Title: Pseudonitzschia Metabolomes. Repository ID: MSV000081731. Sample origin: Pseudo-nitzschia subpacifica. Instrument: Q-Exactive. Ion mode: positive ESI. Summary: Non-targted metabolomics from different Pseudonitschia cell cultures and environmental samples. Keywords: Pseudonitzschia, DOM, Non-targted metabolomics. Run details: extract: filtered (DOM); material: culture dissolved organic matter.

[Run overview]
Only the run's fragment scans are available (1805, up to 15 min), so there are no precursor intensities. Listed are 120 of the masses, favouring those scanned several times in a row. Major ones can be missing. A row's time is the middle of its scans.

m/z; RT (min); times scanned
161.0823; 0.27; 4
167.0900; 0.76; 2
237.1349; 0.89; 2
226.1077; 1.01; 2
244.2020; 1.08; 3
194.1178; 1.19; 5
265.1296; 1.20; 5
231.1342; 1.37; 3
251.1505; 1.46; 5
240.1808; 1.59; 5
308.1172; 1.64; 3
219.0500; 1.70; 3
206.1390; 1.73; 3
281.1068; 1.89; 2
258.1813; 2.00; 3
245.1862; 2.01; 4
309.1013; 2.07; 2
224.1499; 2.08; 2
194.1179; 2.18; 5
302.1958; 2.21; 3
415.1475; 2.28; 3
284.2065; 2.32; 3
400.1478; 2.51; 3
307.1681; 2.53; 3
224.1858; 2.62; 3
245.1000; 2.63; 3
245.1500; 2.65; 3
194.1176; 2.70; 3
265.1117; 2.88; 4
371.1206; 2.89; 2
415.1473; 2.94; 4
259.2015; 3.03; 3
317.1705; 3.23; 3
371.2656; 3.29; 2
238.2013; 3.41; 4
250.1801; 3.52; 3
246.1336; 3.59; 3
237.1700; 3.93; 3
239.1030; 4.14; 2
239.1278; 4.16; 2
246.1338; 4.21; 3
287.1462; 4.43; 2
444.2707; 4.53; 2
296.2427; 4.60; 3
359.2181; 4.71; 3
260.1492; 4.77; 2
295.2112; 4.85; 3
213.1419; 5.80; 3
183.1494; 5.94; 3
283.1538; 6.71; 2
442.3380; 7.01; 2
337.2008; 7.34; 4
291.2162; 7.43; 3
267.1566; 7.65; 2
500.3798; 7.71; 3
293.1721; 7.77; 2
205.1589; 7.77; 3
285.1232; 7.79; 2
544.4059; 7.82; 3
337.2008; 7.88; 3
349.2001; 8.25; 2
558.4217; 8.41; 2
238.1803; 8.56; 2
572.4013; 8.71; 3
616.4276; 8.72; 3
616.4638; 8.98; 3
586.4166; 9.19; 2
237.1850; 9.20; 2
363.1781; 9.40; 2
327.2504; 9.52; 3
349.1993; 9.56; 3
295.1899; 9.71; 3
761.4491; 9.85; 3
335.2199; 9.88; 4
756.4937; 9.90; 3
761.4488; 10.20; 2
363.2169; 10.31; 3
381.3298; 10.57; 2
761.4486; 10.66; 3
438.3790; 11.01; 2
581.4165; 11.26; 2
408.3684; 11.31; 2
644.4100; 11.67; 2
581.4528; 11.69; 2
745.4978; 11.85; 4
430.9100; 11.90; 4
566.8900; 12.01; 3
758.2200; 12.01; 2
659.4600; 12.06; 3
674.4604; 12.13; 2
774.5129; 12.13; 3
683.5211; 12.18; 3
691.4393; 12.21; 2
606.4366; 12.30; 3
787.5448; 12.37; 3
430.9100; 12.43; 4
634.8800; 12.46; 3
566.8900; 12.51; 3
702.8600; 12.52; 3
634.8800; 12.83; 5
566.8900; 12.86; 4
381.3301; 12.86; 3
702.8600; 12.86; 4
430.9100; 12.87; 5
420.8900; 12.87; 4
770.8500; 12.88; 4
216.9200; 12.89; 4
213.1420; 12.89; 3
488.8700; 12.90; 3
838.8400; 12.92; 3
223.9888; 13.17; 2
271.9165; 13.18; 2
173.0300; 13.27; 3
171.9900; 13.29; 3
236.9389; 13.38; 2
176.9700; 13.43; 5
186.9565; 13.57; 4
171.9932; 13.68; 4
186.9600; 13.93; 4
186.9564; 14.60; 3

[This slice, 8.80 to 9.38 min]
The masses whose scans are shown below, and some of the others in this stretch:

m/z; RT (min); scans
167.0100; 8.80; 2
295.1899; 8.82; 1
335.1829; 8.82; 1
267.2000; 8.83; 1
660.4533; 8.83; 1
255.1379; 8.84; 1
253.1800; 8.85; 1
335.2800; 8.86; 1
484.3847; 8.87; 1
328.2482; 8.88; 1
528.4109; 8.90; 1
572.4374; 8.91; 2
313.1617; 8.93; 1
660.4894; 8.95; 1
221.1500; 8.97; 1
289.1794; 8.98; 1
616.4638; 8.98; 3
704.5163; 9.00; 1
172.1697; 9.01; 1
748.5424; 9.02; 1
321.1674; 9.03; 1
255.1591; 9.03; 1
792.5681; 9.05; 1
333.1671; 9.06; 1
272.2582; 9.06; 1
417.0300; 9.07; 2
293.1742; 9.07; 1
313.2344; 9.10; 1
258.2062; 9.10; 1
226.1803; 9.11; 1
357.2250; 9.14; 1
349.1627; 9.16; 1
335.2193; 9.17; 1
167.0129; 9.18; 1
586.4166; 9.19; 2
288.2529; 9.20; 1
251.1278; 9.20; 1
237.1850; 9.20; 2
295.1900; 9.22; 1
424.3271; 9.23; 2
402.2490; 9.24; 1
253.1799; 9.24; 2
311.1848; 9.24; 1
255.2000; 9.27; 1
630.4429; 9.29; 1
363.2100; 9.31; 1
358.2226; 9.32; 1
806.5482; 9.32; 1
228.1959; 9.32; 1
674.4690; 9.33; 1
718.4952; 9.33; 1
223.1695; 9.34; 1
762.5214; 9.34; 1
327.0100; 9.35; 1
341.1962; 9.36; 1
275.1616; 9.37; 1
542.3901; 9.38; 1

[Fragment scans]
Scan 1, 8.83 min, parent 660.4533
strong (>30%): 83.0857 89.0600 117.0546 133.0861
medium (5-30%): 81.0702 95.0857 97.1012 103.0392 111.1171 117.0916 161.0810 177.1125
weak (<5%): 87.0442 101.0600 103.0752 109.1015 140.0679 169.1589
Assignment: C31H66NO13+; most likely C31H62O13 as [M+NH4]+. No structure assigned. Confidence 0.96. Class: Carboxylic acids and derivatives.

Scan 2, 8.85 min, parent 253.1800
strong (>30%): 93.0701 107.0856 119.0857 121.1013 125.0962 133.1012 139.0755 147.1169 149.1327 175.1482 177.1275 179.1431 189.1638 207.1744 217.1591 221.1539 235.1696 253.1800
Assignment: C15H25O3+; most likely C15H24O3 as [M+H]+. No structure assigned. Confidence 0.87.

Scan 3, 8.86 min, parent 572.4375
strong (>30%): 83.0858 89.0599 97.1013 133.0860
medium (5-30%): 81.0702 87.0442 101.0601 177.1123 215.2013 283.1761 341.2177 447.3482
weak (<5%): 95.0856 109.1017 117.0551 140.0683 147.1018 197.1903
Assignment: Assigned ions: 89.0599 C4H9O2+, 83.0858 C6H11+. C28H62NO10+; most likely C28H58O10 as [M+NH4]+. No structure assigned. Confidence 0.99. Class: Organooxygen compounds.

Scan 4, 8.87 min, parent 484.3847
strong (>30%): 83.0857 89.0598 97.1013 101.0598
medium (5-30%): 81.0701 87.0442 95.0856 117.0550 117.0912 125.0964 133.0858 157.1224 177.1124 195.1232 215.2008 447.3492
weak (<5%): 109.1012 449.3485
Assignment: Peaks explained: 101.0598 C5H9O2+, 83.0857 C6H11+. C24H54NO8+; most likely C24H50O8 as [M+NH4]+. No structure assigned. Confidence 0.87.
Structure candidates for C24H50O8 [M+NH4]+, most likely first:
  OCCCCCCCCCCCCOCCOCCOCCOCCOCCOCCO (0.37)
  CCCCCCCCCCC(O)COCCOCCOCCOCCOCCOCCO (0.04)
  something else (0.59)

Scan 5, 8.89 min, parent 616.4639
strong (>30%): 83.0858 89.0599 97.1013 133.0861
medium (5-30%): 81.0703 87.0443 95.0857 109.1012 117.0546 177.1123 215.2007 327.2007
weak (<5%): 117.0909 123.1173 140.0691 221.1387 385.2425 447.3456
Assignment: C30H66NO11+; most likely C30H62O11 as [M+NH4]+. No structure assigned. Confidence 0.90.
Structure candidates for C30H62O11 [M+NH4]+, most likely first:
  CCCCCCCCCCC(O)COCCOCCOCCOCCOCCOCCOCCOCCOCCO (0.09)
  CCCCCCCCOCC(C)OCC(C)OCCOCCOCCOCCOCCOCCOCCOCCO (in silico) (0.09)
  something else (0.82)

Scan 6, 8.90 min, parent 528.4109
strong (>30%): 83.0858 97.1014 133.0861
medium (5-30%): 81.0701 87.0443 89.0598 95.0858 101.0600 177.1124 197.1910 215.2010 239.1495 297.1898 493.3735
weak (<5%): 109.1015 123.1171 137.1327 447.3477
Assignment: C26H58NO9+; most likely C26H54O9 as [M+NH4]+. No structure assigned. Confidence 1.00. Class: Organooxygen compounds.

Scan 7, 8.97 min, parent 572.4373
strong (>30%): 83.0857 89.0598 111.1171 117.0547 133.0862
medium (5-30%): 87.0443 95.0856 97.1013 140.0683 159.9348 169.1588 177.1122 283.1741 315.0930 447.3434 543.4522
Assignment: Assigned ions: 133.0862 C6H13O3+, 117.0547 C5H9O3+, 89.0598 C4H9O2+, 83.0857 C6H11+. C28H62NO10+; most likely C28H58O10 as [M+NH4]+. No structure assigned. Confidence 0.96. Class: Organooxygen compounds.

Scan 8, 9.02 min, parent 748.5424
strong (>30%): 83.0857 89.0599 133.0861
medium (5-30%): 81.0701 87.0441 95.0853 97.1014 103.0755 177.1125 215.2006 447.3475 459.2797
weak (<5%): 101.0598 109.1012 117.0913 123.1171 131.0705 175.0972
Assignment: Assigned product ions: 133.0861 C6H13O3+, 97.1014 C7H13+, 89.0599 C4H9O2+, 83.0857 C6H11+. C36H78NO14+; most likely C36H74O14 as [M+NH4]+. No structure assigned. Confidence 0.92.

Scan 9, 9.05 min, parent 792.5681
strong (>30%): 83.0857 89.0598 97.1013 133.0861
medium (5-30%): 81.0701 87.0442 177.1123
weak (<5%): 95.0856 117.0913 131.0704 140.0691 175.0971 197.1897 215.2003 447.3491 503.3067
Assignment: Low-mass fragments fit 133.0861 C6H13O3+, 97.1013 C7H13+, 89.0598 C4H9O2+, 87.0442 C4H7O2+, 83.0857 C6H11+. Commonly read as 133.0861 (polyethylene glycol unit), 89.0598 (polyethylene glycol unit), though other structures fit.

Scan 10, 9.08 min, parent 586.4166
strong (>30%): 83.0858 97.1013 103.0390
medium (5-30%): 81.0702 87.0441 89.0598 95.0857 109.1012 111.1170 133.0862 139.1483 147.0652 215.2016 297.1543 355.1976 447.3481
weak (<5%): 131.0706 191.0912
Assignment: C28H60NO11+; most likely C28H56O11 as [M+NH4]+. No structure assigned. Confidence 0.99.

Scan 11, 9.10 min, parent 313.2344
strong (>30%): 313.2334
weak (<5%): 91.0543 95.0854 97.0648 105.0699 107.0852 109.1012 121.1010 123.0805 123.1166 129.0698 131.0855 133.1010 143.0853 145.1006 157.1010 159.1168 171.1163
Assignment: Low-mass fragments fit 109.1012 C8H13+, 107.0852 C8H11+, 97.0648 C6H9O+, 95.0854 C7H11+, 91.0543 C7H7+. Commonly read as 91.0543 (benzyl or tropylium), though other structures fit.

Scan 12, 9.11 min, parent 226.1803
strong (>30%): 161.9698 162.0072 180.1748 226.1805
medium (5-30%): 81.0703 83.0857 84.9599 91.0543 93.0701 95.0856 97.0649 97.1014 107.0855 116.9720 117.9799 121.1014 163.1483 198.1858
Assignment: Losses from the precursor: CO to 198.1858, CH2O2 to 180.1748. Ion formula C13H24NO2+; adduct and structure open. This scan alone may not settle the call. Confidence 0.97.

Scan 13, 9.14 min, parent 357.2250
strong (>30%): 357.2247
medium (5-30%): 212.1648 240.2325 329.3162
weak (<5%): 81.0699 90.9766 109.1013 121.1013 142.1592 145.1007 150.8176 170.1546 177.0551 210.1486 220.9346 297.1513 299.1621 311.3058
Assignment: Low-mass fragments fit 170.1546 C10H20NO+, 142.1592 C9H20N+, 121.1013 C9H13+, 109.1013 C8H13+, 81.0699 C6H9+.

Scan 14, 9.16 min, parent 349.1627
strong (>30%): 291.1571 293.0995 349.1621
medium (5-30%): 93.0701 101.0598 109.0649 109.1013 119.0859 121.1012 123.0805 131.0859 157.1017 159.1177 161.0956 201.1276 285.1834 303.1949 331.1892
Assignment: Losses from the precursor: C4H8 to 293.0995. C17H26NaO6+; most likely C17H26O6 as [M+Na]+. No structure assigned. Another ion of the same compound would help confirm this. Confidence 0.76.

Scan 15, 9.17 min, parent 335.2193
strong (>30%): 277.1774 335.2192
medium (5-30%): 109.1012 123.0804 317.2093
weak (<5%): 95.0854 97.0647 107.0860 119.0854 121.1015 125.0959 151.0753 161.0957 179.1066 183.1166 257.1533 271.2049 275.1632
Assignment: Losses from the precursor: H2O to 317.2093. Best ion formula, uncertain: C18H32NaO4+. This spectrum alone may not be enough to confirm it. Confidence 0.68.

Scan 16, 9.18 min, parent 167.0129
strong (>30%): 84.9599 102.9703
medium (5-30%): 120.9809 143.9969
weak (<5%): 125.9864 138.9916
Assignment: Reads as inorganic or metal-containing ion. Confidence 0.80.

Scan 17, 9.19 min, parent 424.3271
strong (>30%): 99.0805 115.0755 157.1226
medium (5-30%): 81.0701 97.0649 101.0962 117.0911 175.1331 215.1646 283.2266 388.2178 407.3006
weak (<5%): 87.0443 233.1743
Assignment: Losses from the precursor: NH3 to 407.3006. [M+NH4]+ of C21H42O7; best candidate, uncertain: C=CCOCC(C)OCC(C)OCC(C)OCC(C)OCC(C)OCC(C)O. Confidence 0.62. Class: Organooxygen compounds.
Structure candidates for C21H42O7 [M+NH4]+, most likely first:
  C=CCOCC(C)OCC(C)OCC(C)OCC(C)OCC(C)OCC(C)O (0.62)
  something else (0.38)

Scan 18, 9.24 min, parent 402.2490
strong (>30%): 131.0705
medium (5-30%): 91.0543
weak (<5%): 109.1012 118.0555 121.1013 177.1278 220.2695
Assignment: Ranked ion formulas (unconfirmed): C20H36NO7+ 0.89. Under C20H36NO7+: fragments: 131.0705 C6H11O3+, 91.0543 C7H7+.

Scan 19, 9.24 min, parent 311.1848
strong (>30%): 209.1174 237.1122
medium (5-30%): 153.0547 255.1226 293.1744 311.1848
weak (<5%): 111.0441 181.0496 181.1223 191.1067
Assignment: Losses from the precursor: C4H8 to 255.1226. C17H27O5+; most likely C17H26O5 as [M+H]+. No structure assigned. Confidence 0.83.

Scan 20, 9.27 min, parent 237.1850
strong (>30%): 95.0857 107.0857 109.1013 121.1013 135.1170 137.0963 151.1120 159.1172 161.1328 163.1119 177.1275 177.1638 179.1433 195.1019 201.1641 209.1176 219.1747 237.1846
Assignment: Losses from the precursor: H2O to 219.1747, 2 H2O to 201.1641, C2H4O2 to 177.1638. Ion formula C15H25O2+; adduct and structure open. Confidence 1.00. Class: Prenol lipids.

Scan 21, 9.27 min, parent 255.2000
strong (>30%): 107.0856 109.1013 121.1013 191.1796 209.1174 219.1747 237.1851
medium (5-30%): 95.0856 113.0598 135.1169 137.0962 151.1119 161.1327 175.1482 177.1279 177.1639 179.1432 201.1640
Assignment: No annotation.

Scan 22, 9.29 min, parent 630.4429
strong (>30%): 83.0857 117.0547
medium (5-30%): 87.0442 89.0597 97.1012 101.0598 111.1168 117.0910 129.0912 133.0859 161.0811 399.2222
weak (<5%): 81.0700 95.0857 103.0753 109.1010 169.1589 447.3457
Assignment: Best ion formula, uncertain: C30H64NO12+. Confidence 0.51.

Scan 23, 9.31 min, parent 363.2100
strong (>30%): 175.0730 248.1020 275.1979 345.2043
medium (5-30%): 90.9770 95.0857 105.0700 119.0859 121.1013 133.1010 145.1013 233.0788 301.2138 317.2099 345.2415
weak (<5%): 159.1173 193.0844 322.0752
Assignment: Low-mass fragments fit 145.1013 C11H13+, 133.1010 C10H13+, 121.1013 C9H13+, 105.0700 C8H9+, 95.0857 C7H11+.

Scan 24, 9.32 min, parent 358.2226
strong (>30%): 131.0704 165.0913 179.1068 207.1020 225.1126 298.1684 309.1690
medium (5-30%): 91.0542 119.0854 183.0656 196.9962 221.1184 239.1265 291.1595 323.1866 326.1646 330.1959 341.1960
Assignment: Fragment formulas: 309.1690 C17H25O5+, 225.1126 C12H17O4+, 179.1068 C11H15O2+, 165.0913 C10H13O2+, 131.0704 C6H11O3+, 119.0854 C9H11+. C18H32NO6+; most likely C18H28O6 as [M+NH4]+. No structure assigned. Confidence 0.94.

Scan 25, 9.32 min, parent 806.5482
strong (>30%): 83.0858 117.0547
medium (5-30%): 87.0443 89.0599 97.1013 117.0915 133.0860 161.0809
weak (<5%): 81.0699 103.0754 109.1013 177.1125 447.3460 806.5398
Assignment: Low-mass fragments fit 133.0860 C6H13O3+, 117.0547 C5H9O3+, 97.1013 C7H13+, 89.0599 C4H9O2+, 83.0858 C6H11+. Commonly read as 133.0860 (polyethylene glycol unit), 89.0599 (polyethylene glycol unit), though other structures fit.

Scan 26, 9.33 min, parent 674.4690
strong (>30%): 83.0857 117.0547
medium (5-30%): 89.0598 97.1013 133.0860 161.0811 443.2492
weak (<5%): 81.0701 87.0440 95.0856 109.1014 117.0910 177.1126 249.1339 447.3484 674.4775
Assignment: Fragments: 117.0547 C5H9O3+, 97.1013 C7H13+, 83.0857 C6H11+. Best ion formula, uncertain: C32H68NO13+. Confidence 0.51.

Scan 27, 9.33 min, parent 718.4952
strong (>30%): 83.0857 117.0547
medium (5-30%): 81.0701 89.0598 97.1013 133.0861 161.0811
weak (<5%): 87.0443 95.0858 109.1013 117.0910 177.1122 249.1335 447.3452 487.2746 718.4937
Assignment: Low-mass fragments fit 133.0861 C6H13O3+, 117.0547 C5H9O3+, 97.1013 C7H13+, 89.0598 C4H9O2+, 83.0857 C6H11+. Commonly read as 89.0598 (polyethylene glycol unit), though other structures fit. Ranked ion formulas (unconfirmed): C34H72NO14+ 0.51. Top candidate: [M+NH4]+ of C34H68O14.

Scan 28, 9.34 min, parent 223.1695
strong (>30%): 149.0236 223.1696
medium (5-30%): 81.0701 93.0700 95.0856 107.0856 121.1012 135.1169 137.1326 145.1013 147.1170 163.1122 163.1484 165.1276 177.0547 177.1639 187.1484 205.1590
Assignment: Losses from the precursor: H2O to 205.1590, 2 H2O to 187.1484, CH2O2 to 177.1639, C2H4O2 to 163.1484. Ion formula C14H23O2+; adduct and structure open. Confidence 1.00.

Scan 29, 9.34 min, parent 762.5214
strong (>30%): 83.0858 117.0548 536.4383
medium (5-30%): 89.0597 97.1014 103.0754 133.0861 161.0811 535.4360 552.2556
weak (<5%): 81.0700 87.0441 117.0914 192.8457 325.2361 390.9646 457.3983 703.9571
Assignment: Low-mass fragments fit 133.0861 C6H13O3+, 117.0548 C5H9O3+, 97.1014 C7H13+, 89.0597 C4H9O2+, 83.0858 C6H11+. Commonly read as 133.0861 (polyethylene glycol unit), 89.0597 (polyethylene glycol unit), though other structures fit.

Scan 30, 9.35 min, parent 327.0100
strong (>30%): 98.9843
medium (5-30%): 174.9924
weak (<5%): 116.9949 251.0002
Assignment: Best ion formula, uncertain: C9H19Cl3O4P+. Confidence 0.80.
Structure candidates for C9H18Cl3O4P [M+H]+, most likely first:
  Tris(2-chloropropyl) phosphate, CC(Cl)COP(=O)(OCC(C)Cl)OCC(C)Cl (0.39)
  Tris(1-chloro-2-propyl)phosphate, CC(CCl)OP(=O)(OC(C)CCl)OC(C)CCl (0.17)
  bis(1-chloropropan-2-yl) 2-chloropropyl phosphate, CC(Cl)COP(=O)(OC(C)CCl)OC(C)CCl (0.06)
  1-chloropropan-2-yl bis(2-chloropropyl) phosphate, CC(Cl)COP(=O)(OCC(C)Cl)OC(C)CCl (0.04)
  Tris(3-chloropropyl) phosphate, O=P(OCCCCl)(OCCCCl)OCCCCl (0.04)
  something else (0.30)

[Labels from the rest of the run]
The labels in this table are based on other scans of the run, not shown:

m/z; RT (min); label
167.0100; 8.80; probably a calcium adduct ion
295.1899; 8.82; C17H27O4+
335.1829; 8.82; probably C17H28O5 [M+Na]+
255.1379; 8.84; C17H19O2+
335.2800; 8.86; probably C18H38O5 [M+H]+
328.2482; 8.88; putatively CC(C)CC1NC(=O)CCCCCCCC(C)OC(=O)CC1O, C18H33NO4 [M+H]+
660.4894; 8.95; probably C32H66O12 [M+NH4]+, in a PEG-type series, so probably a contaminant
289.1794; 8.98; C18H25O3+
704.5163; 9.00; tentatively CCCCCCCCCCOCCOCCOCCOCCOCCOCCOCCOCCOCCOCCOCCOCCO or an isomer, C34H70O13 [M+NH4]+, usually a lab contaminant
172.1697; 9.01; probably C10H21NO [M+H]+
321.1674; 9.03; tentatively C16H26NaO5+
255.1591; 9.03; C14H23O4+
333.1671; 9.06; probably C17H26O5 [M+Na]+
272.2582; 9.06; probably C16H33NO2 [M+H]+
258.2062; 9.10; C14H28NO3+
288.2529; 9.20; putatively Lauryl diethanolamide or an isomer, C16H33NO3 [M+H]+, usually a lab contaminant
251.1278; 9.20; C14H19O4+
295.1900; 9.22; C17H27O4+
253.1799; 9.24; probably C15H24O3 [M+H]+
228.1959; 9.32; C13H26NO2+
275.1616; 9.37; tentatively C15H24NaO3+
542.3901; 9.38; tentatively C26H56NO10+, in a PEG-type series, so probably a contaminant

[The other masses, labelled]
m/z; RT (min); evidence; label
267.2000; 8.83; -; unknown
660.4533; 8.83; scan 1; probably C31H62O13 [M+NH4]+
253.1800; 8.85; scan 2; probably C15H24O3 [M+H]+
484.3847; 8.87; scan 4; probably C24H50O8 [M+NH4]+, in a PEG-type series, so probably a contaminant
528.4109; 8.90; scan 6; probably C26H54O9 [M+NH4]+, in a PEG-type series, so probably a contaminant
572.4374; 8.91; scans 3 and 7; probably C28H58O10 [M+NH4]+, in a PEG-type series, so probably a contaminant
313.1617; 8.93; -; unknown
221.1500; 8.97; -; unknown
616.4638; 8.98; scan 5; probably C30H62O11 [M+NH4]+, in a PEG-type series, so probably a contaminant
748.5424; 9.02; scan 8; probably C36H74O14 [M+NH4]+, in a PEG-type series, so probably a contaminant
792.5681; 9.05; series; probably an ethoxylated polymer, in a series with steps of C2H4O
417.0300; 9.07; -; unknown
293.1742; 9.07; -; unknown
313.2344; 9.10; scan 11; unknown
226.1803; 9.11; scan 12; probably C13H24NO2+
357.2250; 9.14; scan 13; unknown
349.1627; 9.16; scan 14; probably C17H26O6 [M+Na]+
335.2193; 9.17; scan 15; tentatively C18H32NaO4+
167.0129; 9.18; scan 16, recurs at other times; probably an inorganic or metal-containing ion (perhaps background, or a peak's tail)
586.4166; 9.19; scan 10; probably C28H56O11 [M+NH4]+, in a PEG-type series, so probably a contaminant
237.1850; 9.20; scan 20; C15H25O2+
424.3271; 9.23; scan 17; tentatively C=CCOCC(C)OCC(C)OCC(C)OCC(C)OCC(C)OCC(C)O, C21H42O7 [M+NH4]+, usually a lab contaminant
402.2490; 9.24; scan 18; unknown
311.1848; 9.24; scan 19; probably C17H26O5 [M+H]+
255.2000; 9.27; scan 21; unknown
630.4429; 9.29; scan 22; tentatively C30H64NO12+, in a PEG-type series, so probably a contaminant
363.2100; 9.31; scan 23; unknown
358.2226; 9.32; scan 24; probably C18H28O6 [M+NH4]+
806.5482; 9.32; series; probably an ethoxylated polymer, in a series with steps of C2H4O
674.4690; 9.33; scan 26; tentatively C32H68NO13+, in a PEG-type series, so probably a contaminant
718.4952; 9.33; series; probably an ethoxylated polymer, in a series with steps of C2H4O
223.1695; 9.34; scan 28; C14H23O2+
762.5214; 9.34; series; probably an ethoxylated polymer, in a series with steps of C2H4O
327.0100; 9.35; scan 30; tentatively C9H19Cl3O4P+
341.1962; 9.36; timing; probably [M+H]+ of the molecule that gives 358.2226 (C18H28O6)

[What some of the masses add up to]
- At 9.32 min, 2 masses probably come from one molecule, C18H28O6: 358.2226 [M+NH4]+ and 341.1962 [M+H]+.